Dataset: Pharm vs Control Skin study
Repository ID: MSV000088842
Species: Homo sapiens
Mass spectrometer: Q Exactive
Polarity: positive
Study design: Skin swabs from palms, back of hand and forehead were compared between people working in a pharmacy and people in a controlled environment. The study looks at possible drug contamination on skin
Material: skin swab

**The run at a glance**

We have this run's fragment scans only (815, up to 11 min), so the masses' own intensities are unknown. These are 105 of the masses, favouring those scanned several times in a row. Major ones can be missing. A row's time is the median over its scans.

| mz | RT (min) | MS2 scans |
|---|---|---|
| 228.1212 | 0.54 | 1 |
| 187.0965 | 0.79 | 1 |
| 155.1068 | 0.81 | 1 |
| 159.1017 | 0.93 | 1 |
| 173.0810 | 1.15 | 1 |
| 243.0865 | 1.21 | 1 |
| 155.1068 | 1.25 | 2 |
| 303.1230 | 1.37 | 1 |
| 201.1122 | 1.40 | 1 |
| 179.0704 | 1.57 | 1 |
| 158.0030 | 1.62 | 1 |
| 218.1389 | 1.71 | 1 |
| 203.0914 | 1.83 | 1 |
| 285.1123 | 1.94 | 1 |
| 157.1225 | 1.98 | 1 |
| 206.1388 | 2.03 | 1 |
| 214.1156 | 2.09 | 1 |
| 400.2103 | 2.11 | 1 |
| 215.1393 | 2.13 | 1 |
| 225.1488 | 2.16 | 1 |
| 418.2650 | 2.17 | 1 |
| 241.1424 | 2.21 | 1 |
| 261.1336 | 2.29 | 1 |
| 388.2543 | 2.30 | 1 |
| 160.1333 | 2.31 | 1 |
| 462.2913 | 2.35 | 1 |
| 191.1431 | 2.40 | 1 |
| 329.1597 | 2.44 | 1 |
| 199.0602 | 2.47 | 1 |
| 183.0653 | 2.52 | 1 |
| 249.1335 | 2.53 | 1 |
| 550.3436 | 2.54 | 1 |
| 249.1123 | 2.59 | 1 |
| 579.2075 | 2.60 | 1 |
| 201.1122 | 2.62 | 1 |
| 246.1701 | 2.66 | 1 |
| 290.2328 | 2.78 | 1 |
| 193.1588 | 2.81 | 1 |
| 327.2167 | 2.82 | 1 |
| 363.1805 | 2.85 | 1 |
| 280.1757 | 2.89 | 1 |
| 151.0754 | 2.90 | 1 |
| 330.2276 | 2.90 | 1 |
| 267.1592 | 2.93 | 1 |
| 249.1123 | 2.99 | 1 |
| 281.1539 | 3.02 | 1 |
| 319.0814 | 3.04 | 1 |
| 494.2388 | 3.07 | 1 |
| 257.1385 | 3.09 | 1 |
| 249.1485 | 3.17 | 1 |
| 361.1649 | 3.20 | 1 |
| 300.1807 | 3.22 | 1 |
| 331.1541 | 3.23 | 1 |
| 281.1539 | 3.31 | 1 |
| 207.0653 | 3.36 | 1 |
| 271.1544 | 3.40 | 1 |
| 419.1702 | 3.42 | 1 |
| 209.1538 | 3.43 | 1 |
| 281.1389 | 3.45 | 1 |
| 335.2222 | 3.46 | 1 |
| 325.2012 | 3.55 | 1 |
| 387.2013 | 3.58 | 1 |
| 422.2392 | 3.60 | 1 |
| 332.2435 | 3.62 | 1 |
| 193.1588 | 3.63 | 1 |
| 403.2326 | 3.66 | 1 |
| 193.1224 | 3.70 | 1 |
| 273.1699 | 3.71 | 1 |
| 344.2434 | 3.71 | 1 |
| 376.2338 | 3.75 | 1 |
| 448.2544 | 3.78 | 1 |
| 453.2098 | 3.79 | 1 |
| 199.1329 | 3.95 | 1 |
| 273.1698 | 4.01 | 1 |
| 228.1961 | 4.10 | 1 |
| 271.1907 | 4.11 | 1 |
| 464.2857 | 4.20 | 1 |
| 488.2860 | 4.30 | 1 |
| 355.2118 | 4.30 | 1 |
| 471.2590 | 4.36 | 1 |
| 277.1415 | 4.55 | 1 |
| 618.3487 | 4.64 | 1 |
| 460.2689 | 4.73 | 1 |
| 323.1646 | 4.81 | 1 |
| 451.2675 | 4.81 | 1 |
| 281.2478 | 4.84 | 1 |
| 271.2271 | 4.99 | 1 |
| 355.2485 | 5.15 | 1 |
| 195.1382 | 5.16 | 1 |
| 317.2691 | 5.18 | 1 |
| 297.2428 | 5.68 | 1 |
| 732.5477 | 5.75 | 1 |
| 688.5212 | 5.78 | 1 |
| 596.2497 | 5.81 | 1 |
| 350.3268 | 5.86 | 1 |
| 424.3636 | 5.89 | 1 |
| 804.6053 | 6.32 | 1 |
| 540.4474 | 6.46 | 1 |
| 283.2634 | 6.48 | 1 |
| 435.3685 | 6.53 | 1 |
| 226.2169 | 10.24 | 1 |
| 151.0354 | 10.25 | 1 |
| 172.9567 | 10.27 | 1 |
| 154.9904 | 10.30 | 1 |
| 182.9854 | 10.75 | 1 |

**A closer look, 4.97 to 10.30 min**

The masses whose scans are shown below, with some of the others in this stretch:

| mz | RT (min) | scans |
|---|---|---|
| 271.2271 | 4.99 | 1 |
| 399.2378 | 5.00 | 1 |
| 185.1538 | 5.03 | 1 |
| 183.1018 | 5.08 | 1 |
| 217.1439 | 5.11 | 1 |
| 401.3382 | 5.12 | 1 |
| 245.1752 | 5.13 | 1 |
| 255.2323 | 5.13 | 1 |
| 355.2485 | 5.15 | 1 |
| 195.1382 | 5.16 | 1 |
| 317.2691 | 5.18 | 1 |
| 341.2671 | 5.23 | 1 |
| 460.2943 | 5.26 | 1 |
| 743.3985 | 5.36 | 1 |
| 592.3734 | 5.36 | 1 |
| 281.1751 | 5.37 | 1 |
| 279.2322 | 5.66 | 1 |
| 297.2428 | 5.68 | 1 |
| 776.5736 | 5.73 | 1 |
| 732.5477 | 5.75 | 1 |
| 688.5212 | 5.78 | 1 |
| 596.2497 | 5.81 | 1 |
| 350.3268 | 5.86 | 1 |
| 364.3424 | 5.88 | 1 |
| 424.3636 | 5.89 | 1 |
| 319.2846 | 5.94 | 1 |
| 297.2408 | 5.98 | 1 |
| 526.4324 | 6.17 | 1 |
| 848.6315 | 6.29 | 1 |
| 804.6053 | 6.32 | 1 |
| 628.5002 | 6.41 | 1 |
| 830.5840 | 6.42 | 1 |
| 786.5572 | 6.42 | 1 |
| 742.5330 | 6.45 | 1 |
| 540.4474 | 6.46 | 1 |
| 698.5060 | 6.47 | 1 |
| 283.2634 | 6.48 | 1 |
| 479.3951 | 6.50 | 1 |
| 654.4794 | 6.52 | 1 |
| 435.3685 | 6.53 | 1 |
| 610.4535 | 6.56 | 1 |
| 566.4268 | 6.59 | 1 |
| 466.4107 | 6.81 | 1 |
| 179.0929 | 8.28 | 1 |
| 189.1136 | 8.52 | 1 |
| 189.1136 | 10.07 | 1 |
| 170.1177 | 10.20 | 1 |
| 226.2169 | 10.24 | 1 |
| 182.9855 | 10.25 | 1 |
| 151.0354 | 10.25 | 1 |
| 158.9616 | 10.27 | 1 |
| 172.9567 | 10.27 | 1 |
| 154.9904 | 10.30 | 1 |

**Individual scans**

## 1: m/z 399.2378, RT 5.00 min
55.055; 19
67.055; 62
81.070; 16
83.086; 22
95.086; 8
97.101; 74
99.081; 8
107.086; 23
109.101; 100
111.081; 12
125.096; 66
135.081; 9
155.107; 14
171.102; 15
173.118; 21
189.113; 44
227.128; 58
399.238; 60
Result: C21H35O7+; most likely C21H34O7 as [M+H]+. No structure assigned. Estimated probability 0.72.
Fragment ions: m/z 399.238 C21H35O7+ precursor; m/z 227.128 C12H19O4+; m/z 189.113 C9H17O4+; m/z 173.118 C9H17O3+; m/z 171.102 C9H15O3+; m/z 155.107 C9H15O2+; m/z 135.081 C9H11O+; m/z 125.096 C8H13O+; m/z 111.081 C7H11O+; m/z 109.101 C8H13+; m/z 107.086 C8H11+; m/z 99.081 C6H11O+; m/z 97.101 C7H13+; m/z 95.086 C7H11+; m/z 83.086 C6H11+; m/z 81.070 C6H9+; m/z 67.055 C5H7+; m/z 55.055 C4H7+

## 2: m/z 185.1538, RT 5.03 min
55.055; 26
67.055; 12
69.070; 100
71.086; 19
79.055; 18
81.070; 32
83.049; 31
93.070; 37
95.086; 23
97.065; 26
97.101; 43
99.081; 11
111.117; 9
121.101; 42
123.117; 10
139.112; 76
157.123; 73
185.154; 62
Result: The ion is C11H21O2+. Estimated probability 0.99.
Fragment ions: m/z 185.154 C11H21O2+ precursor; m/z 157.123 C9H17O2+; m/z 139.112 C9H15O+; m/z 123.117 C9H15+; m/z 121.101 C9H13+; m/z 111.117 C8H15+; m/z 99.081 C6H11O+; m/z 97.101 C7H13+; m/z 97.065 C6H9O+; m/z 95.086 C7H11+; m/z 93.070 C7H9+; m/z 83.049 C5H7O+; m/z 81.070 C6H9+; m/z 79.055 C6H7+; m/z 71.086 C5H11+; m/z 69.070 C5H9+; m/z 67.055 C5H7+; m/z 55.055 C4H7+

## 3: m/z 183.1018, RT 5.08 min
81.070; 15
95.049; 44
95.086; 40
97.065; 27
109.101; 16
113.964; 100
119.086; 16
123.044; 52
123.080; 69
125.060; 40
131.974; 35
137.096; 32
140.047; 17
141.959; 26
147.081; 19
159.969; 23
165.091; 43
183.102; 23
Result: C10H15O3+; most likely C10H14O3 as [M+H]+. No structure assigned. Estimated probability 0.80.
Fragment ions: m/z 183.102 C10H15O3+ precursor; m/z 165.091 C10H13O2+; m/z 147.081 C10H11O+; m/z 140.047 C7H8O3+•; m/z 137.096 C9H13O+; m/z 125.060 C7H9O2+; m/z 123.080 C8H11O+; m/z 123.044 C7H7O2+; m/z 119.086 C9H11+; m/z 109.101 C8H13+; m/z 97.065 C6H9O+; m/z 95.086 C7H11+; m/z 95.049 C6H7O+; m/z 81.070 C6H9+

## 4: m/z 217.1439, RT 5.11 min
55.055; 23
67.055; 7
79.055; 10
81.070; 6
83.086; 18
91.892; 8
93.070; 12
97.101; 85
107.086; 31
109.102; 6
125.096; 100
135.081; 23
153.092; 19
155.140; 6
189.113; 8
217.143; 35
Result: [M+H]+ of C11H20O4; a weak lead is azelaic acid monoethyl ester, CCOC(=O)CCCCCCCC(=O)O or something close to it. Estimated probability 0.51.
Fragment ions: m/z 217.143 C11H21O4+ precursor; m/z 189.113 C9H17O4+; m/z 153.092 C9H13O2+; m/z 135.081 C9H11O+; m/z 125.096 C8H13O+; m/z 109.102 C8H13+; m/z 107.086 C8H11+; m/z 97.101 C7H13+; m/z 93.070 C7H9+; m/z 83.086 C6H11+; m/z 81.070 C6H9+; m/z 79.055 C6H7+; m/z 67.055 C5H7+; m/z 55.055 C4H7+
Chance of each structure for C11H20O4 [M+H]+: azelaic acid monoethyl ester, CCOC(=O)CCCCCCCC(=O)O, p=0.33; Undecanedioic acid, O=C(O)CCCCCCCCCC(=O)O, p=0.03; other, p=0.64

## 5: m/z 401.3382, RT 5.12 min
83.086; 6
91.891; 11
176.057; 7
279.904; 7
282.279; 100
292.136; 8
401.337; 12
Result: Formula candidates: C22H45N2O4+ 0.34. Low-mass fragments fit 83.086 C6H11+.

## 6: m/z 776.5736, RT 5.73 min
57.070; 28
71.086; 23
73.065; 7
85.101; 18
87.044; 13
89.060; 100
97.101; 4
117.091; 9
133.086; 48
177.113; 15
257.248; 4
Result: C38H82NO14+; most likely C38H78O14 as [M+NH4]+. No structure assigned. Estimated probability 0.92. Class: Organooxygen compounds.
Fragment ions: m/z 257.248 C16H33O2+; m/z 177.113 C8H17O4+; m/z 133.086 C6H13O3+; m/z 117.091 C6H13O2+; m/z 97.101 C7H13+; m/z 89.060 C4H9O2+; m/z 87.044 C4H7O2+; m/z 85.101 C6H13+; m/z 73.065 C4H9O+; m/z 71.086 C5H11+; m/z 57.070 C4H9+
Chance of each structure for C38H78O14 [M+NH4]+: CCCCCCCCCCCCOCCOCCOCCOCCOCCOCCOCCOCCOCCOCCOCCOCCOCCO, p=0.47; other, p=0.53

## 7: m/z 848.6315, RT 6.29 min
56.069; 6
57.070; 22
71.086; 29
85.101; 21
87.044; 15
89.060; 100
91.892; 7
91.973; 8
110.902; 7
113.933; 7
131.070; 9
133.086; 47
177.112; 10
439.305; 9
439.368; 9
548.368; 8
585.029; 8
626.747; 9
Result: C42H90NO15+; most likely C42H86O15 as [M+NH4]+. No structure assigned. Estimated probability 0.91. Class: Organooxygen compounds.
Fragment ions: m/z 439.305 C25H43O6+; m/z 177.112 C8H17O4+; m/z 133.086 C6H13O3+; m/z 131.070 C6H11O3+; m/z 89.060 C4H9O2+; m/z 87.044 C4H7O2+; m/z 85.101 C6H13+; m/z 71.086 C5H11+; m/z 57.070 C4H9+

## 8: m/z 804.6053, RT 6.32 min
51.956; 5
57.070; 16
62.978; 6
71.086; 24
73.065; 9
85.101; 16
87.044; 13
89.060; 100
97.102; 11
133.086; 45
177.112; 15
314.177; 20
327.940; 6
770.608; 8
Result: C40H86NO14+; most likely C40H82O14 as [M+NH4]+. No structure assigned. Estimated probability 0.93. Class: Organooxygen compounds.
Fragment ions: m/z 177.112 C8H17O4+; m/z 133.086 C6H13O3+; m/z 97.102 C7H13+; m/z 89.060 C4H9O2+; m/z 87.044 C4H7O2+; m/z 85.101 C6H13+; m/z 73.065 C4H9O+; m/z 71.086 C5H11+; m/z 57.070 C4H9+
Chance of each structure for C40H82O14 [M+NH4]+: CCCCCCCCCCCCCCOCCOCCOCCOCCOCCOCCOCCOCCOCCOCCOCCOCCOCCO, p=0.51; other, p=0.49

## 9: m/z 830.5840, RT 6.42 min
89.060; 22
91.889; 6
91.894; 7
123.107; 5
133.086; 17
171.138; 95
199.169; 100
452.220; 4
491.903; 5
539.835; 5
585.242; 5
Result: Low-mass fragments fit 171.138 C10H19O2+, 133.086 C6H13O3+, 89.060 C4H9O2+.

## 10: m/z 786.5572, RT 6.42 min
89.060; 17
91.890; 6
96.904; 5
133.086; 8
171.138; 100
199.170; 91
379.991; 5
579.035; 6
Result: Low-mass fragments fit 171.138 C10H19O2+, 133.086 C6H13O3+, 89.060 C4H9O2+.

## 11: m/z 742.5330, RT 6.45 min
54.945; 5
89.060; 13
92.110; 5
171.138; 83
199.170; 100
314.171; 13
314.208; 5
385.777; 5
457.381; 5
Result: Low-mass fragments fit 171.138 C10H19O2+, 89.060 C4H9O2+.

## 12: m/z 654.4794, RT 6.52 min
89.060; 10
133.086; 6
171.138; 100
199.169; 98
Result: Formula candidates: C33H68NO11+ 0.49. Low-mass fragments fit 171.138 C10H19O2+, 133.086 C6H13O3+, 89.060 C4H9O2+.

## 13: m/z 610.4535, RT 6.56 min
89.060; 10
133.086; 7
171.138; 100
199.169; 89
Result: Formula candidates: C31H64NO10+ 0.74. If right, neutral C31H60O10, [M+NH4]+. Assuming C31H64NO10+: assigned ions: 199.169 C12H23O2+, 171.138 C10H19O2+, 133.086 C6H13O3+, 89.060 C4H9O2+.

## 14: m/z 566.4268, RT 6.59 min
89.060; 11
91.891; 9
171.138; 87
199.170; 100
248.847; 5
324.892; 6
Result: Formula candidates: C29H60NO9+ 0.68. Assuming C29H60NO9+: fragment formulas: 199.170 C12H23O2+, 171.138 C10H19O2+, 89.060 C4H9O2+.

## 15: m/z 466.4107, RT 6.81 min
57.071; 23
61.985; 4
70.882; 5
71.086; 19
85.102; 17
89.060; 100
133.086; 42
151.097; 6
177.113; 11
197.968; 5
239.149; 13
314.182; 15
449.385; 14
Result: C25H56NO6+; most likely C25H52O6 as [M+NH4]+. No structure assigned. Estimated probability 0.95. Class: Organooxygen compounds.
Fragment ions: m/z 449.385 C25H53O6+; m/z 239.149 C10H23O6+; m/z 151.097 C6H15O4+; m/z 85.102 C6H13+; m/z 71.086 C5H11+; m/z 57.071 C4H9+
Chance of each structure for C25H52O6 [M+NH4]+: CCCCCCCCCCCCCCCOCCOCCOCCOCCOCCO, p=0.56; other, p=0.44

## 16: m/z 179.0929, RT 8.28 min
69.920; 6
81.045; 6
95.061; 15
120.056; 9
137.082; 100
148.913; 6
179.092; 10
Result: C8H11N4O+; most likely C8H10N4O as [M+H]+. No structure assigned. Estimated probability 0.89.
Fragment ions: m/z 179.092 C8H11N4O+ precursor; m/z 137.082 C6H9N4+; m/z 120.056 C6H6N3+; m/z 95.061 C5H7N2+; m/z 81.045 C4H5N2+

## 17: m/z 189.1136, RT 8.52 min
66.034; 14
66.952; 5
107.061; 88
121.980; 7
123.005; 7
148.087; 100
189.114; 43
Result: The ion is C10H13N4+. Estimated probability 1.00.
Fragment ions: m/z 189.114 C10H13N4+ precursor; m/z 148.087 C8H10N3+; m/z 107.061 C6H7N2+; m/z 66.034 C4H4N+

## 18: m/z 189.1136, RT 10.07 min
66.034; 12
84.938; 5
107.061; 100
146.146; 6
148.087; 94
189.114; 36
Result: The ion is C10H13N4+. Estimated probability 1.00.
Fragment ions: m/z 189.114 C10H13N4+ precursor; m/z 148.087 C8H10N3+; m/z 107.061 C6H7N2+; m/z 66.034 C4H4N+

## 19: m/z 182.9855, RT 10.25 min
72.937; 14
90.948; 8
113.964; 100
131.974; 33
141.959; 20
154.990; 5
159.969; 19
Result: Likely inorganic or metal-containing ion. Estimated probability 0.80.

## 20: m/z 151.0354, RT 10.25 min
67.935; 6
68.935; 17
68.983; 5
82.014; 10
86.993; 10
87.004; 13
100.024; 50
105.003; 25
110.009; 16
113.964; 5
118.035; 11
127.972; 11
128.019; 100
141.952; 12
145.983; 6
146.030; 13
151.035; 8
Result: Likely magnesium adduct ion: MgC5H7N2O2+. This scan alone may not settle the call. Estimated probability 0.78.

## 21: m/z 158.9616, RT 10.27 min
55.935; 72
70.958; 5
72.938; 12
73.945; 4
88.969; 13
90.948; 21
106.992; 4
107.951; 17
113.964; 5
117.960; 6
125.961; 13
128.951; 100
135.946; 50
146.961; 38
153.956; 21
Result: Likely salt cluster ion. Estimated probability 0.80.

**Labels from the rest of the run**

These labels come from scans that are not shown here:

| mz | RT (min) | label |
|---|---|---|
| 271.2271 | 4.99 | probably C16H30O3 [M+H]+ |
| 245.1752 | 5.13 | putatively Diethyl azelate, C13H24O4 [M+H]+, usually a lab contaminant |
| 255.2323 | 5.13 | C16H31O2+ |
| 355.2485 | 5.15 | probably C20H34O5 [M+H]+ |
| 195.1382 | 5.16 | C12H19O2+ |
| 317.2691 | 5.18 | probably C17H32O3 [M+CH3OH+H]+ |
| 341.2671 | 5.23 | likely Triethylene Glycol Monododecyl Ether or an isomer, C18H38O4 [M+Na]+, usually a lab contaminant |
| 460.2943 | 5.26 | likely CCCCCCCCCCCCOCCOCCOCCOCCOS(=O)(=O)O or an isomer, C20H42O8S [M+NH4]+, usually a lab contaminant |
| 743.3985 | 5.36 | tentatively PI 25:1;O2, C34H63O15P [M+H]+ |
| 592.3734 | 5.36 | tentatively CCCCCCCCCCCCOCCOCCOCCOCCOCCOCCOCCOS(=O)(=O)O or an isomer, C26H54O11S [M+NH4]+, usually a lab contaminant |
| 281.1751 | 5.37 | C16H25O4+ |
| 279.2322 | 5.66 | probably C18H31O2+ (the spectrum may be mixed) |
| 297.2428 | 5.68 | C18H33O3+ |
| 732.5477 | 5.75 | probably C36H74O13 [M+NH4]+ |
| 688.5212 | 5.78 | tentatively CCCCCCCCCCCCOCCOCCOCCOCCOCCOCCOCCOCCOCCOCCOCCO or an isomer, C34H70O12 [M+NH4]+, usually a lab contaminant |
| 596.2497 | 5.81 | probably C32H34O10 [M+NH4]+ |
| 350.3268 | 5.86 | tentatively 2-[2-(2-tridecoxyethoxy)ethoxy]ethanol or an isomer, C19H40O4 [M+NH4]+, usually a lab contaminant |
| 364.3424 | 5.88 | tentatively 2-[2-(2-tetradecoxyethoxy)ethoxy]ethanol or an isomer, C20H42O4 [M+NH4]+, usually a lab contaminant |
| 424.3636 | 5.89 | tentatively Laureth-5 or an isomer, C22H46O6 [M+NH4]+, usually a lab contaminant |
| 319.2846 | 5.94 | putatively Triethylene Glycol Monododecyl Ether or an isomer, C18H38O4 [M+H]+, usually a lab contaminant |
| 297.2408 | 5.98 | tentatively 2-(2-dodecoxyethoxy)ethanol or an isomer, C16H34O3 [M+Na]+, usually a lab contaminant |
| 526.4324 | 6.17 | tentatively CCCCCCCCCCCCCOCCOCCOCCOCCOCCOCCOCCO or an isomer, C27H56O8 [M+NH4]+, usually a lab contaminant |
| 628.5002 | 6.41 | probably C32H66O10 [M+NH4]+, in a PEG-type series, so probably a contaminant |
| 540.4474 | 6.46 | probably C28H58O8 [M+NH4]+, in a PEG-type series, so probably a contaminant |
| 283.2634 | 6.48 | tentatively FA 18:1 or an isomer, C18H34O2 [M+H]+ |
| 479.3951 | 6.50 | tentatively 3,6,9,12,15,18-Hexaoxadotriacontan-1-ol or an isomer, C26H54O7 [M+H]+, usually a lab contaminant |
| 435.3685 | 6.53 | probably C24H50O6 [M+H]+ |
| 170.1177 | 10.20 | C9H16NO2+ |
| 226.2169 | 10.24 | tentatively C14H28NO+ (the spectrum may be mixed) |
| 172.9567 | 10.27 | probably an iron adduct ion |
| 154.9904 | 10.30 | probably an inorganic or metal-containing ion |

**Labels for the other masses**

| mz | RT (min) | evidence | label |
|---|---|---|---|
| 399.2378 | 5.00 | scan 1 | probably C21H34O7 [M+H]+ |
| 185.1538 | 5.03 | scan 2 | C11H21O2+ |
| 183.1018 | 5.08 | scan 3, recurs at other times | probably C10H14O3 [M+H]+ (perhaps background, or a peak's tail) |
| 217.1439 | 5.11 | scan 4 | tentatively azelaic acid monoethyl ester or an isomer, C11H20O4 [M+H]+ |
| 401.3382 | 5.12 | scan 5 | unknown |
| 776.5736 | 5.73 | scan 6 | probably C38H78O14 [M+NH4]+ |
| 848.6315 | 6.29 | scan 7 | probably C42H86O15 [M+NH4]+, in a PEG-type series, so probably a contaminant |
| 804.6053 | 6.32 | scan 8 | probably C40H82O14 [M+NH4]+, in a PEG-type series, so probably a contaminant |
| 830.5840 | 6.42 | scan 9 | unknown |
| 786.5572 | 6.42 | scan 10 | unknown |
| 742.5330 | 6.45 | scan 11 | unknown |
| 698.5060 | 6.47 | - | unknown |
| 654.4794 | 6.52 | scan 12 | unknown |
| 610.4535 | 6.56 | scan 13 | unknown |
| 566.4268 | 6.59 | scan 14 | unknown |
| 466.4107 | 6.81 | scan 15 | probably C25H52O6 [M+NH4]+ |
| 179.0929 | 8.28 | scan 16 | probably C8H10N4O [M+H]+ |
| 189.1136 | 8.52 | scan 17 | C10H13N4+ |
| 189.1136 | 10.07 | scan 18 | C10H13N4+ |
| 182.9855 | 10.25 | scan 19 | probably an inorganic or metal-containing ion |
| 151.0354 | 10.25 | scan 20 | probably a magnesium adduct ion |
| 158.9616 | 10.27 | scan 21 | probably a salt cluster ion |